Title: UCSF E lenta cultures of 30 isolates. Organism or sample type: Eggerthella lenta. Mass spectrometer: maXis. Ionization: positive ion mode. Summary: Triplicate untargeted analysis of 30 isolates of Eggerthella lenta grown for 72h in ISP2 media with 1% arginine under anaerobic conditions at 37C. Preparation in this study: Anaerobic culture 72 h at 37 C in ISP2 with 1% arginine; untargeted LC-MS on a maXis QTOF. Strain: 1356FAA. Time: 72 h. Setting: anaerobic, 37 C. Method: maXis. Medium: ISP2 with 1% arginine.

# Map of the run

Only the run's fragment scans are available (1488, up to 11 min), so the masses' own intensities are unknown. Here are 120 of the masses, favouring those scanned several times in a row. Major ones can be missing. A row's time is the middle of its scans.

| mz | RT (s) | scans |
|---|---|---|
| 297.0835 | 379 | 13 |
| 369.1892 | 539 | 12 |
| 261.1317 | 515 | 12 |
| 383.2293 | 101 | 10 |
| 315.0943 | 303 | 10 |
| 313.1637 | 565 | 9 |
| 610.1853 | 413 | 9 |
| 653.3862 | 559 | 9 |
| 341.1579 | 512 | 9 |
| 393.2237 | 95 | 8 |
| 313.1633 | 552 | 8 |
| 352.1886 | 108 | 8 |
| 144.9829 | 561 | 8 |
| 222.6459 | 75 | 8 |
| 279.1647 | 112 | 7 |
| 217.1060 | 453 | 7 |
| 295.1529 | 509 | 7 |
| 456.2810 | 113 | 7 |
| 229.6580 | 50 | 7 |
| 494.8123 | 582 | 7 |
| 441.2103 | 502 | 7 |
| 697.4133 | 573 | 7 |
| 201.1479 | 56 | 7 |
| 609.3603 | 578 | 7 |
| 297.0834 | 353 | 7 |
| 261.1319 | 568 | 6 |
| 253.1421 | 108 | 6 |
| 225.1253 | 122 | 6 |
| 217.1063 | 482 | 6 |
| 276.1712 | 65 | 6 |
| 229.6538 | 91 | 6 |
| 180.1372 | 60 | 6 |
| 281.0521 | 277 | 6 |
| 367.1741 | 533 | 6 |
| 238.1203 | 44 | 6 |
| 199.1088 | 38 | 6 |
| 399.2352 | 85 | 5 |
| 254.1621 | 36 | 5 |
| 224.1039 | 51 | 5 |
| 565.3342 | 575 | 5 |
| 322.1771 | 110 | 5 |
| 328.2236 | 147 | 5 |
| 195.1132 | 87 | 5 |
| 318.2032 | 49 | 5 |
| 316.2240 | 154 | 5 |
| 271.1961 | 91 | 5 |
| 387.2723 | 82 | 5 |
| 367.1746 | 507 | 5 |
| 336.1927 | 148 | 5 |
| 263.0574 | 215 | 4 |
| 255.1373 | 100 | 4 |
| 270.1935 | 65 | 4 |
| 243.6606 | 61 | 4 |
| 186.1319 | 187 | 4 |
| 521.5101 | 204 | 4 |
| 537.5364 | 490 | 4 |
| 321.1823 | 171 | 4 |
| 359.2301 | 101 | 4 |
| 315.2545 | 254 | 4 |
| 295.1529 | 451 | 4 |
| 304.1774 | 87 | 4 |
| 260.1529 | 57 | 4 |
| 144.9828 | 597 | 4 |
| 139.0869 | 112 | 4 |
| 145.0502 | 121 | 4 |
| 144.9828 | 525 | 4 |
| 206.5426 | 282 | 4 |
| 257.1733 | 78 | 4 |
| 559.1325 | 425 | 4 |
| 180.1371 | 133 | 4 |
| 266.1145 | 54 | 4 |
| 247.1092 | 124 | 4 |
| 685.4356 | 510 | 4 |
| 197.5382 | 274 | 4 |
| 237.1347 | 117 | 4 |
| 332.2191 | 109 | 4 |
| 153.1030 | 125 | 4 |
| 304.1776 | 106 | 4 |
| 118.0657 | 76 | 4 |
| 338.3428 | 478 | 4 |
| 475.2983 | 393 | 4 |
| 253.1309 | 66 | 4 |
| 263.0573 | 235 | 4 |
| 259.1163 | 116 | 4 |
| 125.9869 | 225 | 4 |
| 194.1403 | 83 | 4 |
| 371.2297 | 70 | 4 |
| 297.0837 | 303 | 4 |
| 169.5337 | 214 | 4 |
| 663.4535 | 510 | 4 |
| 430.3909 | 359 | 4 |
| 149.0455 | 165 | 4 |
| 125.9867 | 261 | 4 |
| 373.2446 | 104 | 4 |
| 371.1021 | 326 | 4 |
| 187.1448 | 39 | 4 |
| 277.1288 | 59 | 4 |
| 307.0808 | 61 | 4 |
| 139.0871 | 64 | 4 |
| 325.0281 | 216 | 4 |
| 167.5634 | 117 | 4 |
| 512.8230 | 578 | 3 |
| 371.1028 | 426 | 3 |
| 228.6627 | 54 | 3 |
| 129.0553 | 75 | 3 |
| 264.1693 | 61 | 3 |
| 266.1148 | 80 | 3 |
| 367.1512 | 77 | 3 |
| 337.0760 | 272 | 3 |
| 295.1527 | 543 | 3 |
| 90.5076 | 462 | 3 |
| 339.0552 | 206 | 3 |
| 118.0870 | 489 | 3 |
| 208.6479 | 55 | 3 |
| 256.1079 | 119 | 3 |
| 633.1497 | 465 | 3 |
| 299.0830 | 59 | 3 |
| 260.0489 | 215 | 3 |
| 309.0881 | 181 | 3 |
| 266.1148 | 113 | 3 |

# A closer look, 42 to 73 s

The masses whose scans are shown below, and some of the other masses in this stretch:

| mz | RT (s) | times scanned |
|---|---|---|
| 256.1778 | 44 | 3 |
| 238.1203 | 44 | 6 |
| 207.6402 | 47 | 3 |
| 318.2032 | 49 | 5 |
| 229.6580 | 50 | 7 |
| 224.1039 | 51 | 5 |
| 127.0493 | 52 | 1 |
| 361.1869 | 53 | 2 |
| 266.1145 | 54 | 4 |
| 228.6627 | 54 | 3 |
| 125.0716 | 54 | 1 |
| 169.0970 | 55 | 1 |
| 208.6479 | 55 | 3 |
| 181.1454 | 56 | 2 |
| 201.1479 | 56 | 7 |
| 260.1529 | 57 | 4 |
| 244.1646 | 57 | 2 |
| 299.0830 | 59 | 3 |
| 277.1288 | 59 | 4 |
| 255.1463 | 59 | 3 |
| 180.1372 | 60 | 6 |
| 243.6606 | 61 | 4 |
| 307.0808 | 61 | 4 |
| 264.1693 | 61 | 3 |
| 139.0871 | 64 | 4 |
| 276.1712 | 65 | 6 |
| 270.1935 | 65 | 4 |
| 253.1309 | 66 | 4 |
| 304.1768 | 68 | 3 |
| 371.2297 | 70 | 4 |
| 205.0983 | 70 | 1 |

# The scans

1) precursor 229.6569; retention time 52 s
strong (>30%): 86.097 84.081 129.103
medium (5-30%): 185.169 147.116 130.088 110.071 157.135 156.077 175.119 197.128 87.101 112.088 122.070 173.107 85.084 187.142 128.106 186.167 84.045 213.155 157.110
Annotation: Not annotated.

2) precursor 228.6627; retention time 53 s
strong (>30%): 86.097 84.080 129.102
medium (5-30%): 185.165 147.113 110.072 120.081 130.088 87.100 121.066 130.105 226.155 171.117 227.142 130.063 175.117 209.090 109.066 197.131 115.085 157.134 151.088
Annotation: Unassigned.

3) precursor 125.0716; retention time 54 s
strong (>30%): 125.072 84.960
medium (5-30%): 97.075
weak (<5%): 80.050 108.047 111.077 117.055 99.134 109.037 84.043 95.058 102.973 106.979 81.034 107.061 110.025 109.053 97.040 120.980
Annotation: Precursor loses CH3NO to 80.050. Fragments: 107.061 C6H7N2+, 81.034 C5H5O+, 80.050 C5H6N+. C6H9N2O+; most likely C6H8N2O as [M+H]+. No structure assigned.

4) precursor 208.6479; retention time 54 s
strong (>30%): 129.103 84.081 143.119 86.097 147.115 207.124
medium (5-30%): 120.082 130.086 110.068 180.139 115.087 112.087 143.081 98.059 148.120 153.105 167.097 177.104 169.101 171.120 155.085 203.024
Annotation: Unassigned.

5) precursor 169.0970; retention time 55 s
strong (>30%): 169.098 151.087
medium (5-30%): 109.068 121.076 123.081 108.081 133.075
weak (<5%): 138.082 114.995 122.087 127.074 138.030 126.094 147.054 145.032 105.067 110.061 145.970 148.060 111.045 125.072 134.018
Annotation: Precursor loses H2O to 151.087, 2 H2O to 133.075. Assigned ions: 151.087 C8H11N2O+, 121.076 C7H9N2+, 108.081 C7H10N+. C8H13N2O2+; most likely C8H12N2O2 as [M+H]+. No structure assigned.

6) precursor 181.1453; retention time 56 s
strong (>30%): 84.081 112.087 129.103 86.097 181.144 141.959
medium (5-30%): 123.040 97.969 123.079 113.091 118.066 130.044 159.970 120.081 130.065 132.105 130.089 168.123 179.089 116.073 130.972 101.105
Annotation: C9H17N4+; most likely C9H16N4 as [M+H]+. No structure assigned. A better scan would help confirm this.

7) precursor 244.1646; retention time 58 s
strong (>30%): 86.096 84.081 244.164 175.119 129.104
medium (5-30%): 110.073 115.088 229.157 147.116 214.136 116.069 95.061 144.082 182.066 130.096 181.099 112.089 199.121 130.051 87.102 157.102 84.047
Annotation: Low-mass fragments fit 95.061 C5H7N2+, 86.096 C5H12N+, 84.081 C5H10N+. Commonly read as 86.096 (leucine or isoleucine immonium), 84.081 (lysine or pipecolate immonium), though other structures fit.

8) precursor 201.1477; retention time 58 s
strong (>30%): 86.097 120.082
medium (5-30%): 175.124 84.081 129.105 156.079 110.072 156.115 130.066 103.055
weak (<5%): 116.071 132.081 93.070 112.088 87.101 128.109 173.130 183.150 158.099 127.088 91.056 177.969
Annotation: No confident match or formula.

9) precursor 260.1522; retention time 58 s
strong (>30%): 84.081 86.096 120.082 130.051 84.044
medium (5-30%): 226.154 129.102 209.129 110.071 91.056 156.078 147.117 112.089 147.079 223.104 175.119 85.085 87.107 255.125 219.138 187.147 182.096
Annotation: Low-mass fragments fit 130.051 C5H8NO3+, 110.071 C5H8N3+, 86.096 C5H12N+, 84.081 C5H10N+, 84.044 C4H6NO+. Commonly read as 110.071 (histidine immonium), 86.096 (leucine or isoleucine immonium), 84.081 (lysine or pipecolate immonium), though other structures fit. Ranked ion formulas (unconfirmed): C13H18N5O+ 0.14.

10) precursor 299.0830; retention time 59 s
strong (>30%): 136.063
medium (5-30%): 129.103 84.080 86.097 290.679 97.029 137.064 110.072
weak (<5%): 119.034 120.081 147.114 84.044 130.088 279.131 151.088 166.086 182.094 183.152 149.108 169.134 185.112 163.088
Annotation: [M+H]+ of C11H14N4O4S; a weak lead is 5'-Methylthioinosine, CSCC1OC(n2cnc3c(=O)[nH]cnc32)C(O)C1O or something close to it. The call may need more than this one scan.
Ranked candidates for C11H14N4O4S [M+H]+:
  0.43 5'-Methylthioinosine, CSCC1OC(n2cnc3c(=O)[nH]cnc32)C(O)C1O
  0.04 CSC1OC(Cn2cnc3c(=O)[nH]cnc32)C(O)C1O
  0.53 something else

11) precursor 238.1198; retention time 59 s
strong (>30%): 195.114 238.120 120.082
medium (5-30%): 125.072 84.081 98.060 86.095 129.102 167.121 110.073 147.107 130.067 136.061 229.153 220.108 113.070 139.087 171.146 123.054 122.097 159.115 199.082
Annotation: Precursor loses HNCO to 195.114. Tentative composition C11H16N3O3+. A better scan would help confirm this.

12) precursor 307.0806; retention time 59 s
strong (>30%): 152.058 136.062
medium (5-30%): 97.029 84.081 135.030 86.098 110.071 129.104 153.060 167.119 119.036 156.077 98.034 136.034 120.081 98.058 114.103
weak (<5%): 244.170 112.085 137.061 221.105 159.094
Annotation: Low-mass fragments fit 120.081 C8H10N+, 97.029 C5H5O2+, 86.098 C5H12N+, 84.081 C5H10N+. Commonly read as 84.081 (lysine or pipecolate immonium), though other structures fit.

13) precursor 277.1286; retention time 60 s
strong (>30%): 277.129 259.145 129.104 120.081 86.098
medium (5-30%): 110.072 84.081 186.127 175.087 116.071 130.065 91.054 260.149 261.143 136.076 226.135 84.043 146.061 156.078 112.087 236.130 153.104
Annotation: Low-mass fragments fit 130.065 C9H8N+, 120.081 C8H10N+, 116.071 C5H10NO2+, 86.098 C5H12N+, 84.081 C5H10N+. Commonly read as 130.065 (indole methylene), 120.081 (phenylalanine immonium), 86.098 (leucine or isoleucine immonium), though other structures fit.

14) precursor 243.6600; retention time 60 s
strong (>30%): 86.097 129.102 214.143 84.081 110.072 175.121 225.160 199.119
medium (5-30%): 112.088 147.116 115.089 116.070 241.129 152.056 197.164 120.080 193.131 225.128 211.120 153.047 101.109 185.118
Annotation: No annotation.

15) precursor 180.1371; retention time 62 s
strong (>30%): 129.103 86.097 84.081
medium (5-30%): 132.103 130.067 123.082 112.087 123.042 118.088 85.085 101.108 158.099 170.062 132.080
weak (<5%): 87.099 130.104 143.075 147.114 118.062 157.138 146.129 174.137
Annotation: Low-mass fragments fit 112.087 C5H10N3+, 86.097 C5H12N+, 84.081 C5H10N+. Commonly read as 86.097 (leucine or isoleucine immonium), 84.081 (lysine or pipecolate immonium), though other structures fit.

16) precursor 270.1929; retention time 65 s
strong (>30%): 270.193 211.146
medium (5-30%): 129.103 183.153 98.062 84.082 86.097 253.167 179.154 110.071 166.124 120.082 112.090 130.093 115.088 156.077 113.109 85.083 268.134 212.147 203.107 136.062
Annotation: Precursor loses NH3 to 253.167. The ion is C12H24N5O2+. A better scan would help confirm this.

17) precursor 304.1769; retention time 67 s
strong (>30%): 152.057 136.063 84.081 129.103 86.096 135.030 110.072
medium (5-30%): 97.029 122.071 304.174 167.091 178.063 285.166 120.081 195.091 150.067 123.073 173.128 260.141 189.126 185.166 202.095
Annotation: [M+H]+ of C15H21N5O2; a weak lead is N=C(N)NCCCC1NC(=O)C(Cc2ccccc2)NC1=O or something close to it. Likely class: Carboxylic acids and derivatives. A better scan would help confirm this.

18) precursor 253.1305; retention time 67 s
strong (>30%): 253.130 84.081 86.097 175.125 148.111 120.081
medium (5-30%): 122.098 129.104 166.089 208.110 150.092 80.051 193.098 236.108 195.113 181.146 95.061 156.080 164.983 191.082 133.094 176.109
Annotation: Tentative composition C11H17N4O3+. A better scan would help confirm this.

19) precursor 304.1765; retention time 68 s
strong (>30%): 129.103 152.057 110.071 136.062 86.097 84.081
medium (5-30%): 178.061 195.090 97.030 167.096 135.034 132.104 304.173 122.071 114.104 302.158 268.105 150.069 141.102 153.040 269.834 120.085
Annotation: [M+H]+ of C15H21N5O2; a weak lead is N=C(N)NCCCC1NC(=O)C(Cc2ccccc2)NC1=O or something close to it. A better scan would help confirm this.

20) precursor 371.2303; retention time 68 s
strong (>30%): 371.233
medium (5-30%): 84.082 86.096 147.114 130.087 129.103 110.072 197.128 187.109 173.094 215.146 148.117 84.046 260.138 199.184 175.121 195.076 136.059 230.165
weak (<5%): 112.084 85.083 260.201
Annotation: Low-mass fragments fit 130.087 C6H12NO2+, 86.096 C5H12N+, 84.082 C5H10N+. Commonly read as 86.096 (leucine or isoleucine immonium), 84.082 (lysine or pipecolate immonium), though other structures fit.

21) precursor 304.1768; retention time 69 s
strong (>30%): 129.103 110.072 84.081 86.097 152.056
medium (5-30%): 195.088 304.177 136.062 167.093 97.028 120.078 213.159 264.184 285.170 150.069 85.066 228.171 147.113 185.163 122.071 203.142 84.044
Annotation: [M+H]+ of C15H21N5O2; a weak lead is N=C(N)NCCCC1NC(=O)C(Cc2ccccc2)NC1=O or something close to it. Likely class: Carboxylic acids and derivatives. A better scan would help confirm this.

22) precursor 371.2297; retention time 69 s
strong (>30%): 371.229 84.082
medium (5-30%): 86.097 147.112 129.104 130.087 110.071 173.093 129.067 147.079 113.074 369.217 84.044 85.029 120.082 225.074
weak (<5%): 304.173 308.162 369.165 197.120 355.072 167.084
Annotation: The ion is C17H31N4O5+. A better scan would help confirm this.

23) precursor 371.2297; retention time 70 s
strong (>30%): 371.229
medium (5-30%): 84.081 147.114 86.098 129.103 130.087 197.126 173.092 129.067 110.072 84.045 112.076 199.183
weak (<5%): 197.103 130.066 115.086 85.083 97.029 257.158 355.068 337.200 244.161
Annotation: Assigned ions: 147.114 C6H15N2O2+, 84.081 C5H10N+. Tentative composition C17H31N4O5+.

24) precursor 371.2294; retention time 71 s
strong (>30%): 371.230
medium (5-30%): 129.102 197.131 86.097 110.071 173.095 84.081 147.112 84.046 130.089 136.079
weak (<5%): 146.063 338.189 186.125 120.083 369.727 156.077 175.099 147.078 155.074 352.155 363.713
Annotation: The ion is C17H31N4O5+. A better scan would help confirm this.

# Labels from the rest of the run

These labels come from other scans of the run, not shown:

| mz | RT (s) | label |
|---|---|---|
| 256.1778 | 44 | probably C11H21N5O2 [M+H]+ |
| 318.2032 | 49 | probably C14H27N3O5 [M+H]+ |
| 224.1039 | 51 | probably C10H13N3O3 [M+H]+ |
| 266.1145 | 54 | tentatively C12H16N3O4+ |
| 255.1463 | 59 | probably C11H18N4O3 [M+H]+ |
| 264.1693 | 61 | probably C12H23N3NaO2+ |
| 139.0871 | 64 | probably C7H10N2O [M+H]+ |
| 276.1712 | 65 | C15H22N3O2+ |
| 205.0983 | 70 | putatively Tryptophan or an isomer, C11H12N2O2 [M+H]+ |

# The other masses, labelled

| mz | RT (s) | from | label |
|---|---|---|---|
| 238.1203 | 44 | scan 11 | tentatively C11H16N3O3+ |
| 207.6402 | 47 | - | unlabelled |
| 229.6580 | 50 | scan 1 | unlabelled |
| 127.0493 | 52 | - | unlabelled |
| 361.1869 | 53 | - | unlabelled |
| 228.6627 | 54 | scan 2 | unlabelled |
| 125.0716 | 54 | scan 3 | probably C6H8N2O [M+H]+ |
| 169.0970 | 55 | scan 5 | probably C8H12N2O2 [M+H]+ |
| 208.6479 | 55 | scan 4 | unlabelled |
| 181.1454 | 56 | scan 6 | probably C9H16N4 [M+H]+ |
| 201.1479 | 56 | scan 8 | unlabelled |
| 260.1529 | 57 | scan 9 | unlabelled |
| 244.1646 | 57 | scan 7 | unlabelled |
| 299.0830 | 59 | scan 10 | tentatively 5'-Methylthioinosine or an isomer, C11H14N4O4S [M+H]+ |
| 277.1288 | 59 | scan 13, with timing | probably [M+Na]+ of the molecule that gives 255.1463 (C11H18N4O3) |
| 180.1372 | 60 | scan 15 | unlabelled |
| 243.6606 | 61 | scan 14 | unlabelled |
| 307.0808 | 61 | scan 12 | unlabelled |
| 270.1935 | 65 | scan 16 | probably C12H24N5O2+ |
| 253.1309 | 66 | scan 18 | tentatively C11H17N4O3+ |
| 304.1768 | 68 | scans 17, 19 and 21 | tentatively N=C(N)NCCCC1NC(=O)C(Cc2ccccc2)NC1=O or an isomer, C15H21N5O2 [M+H]+ |
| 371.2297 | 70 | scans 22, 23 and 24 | probably C17H31N4O5+ |

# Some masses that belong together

- At 59 s, 2 masses probably come from one molecule, C11H18N4O3: 255.1463 [M+H]+ and 277.1288 [M+Na]+.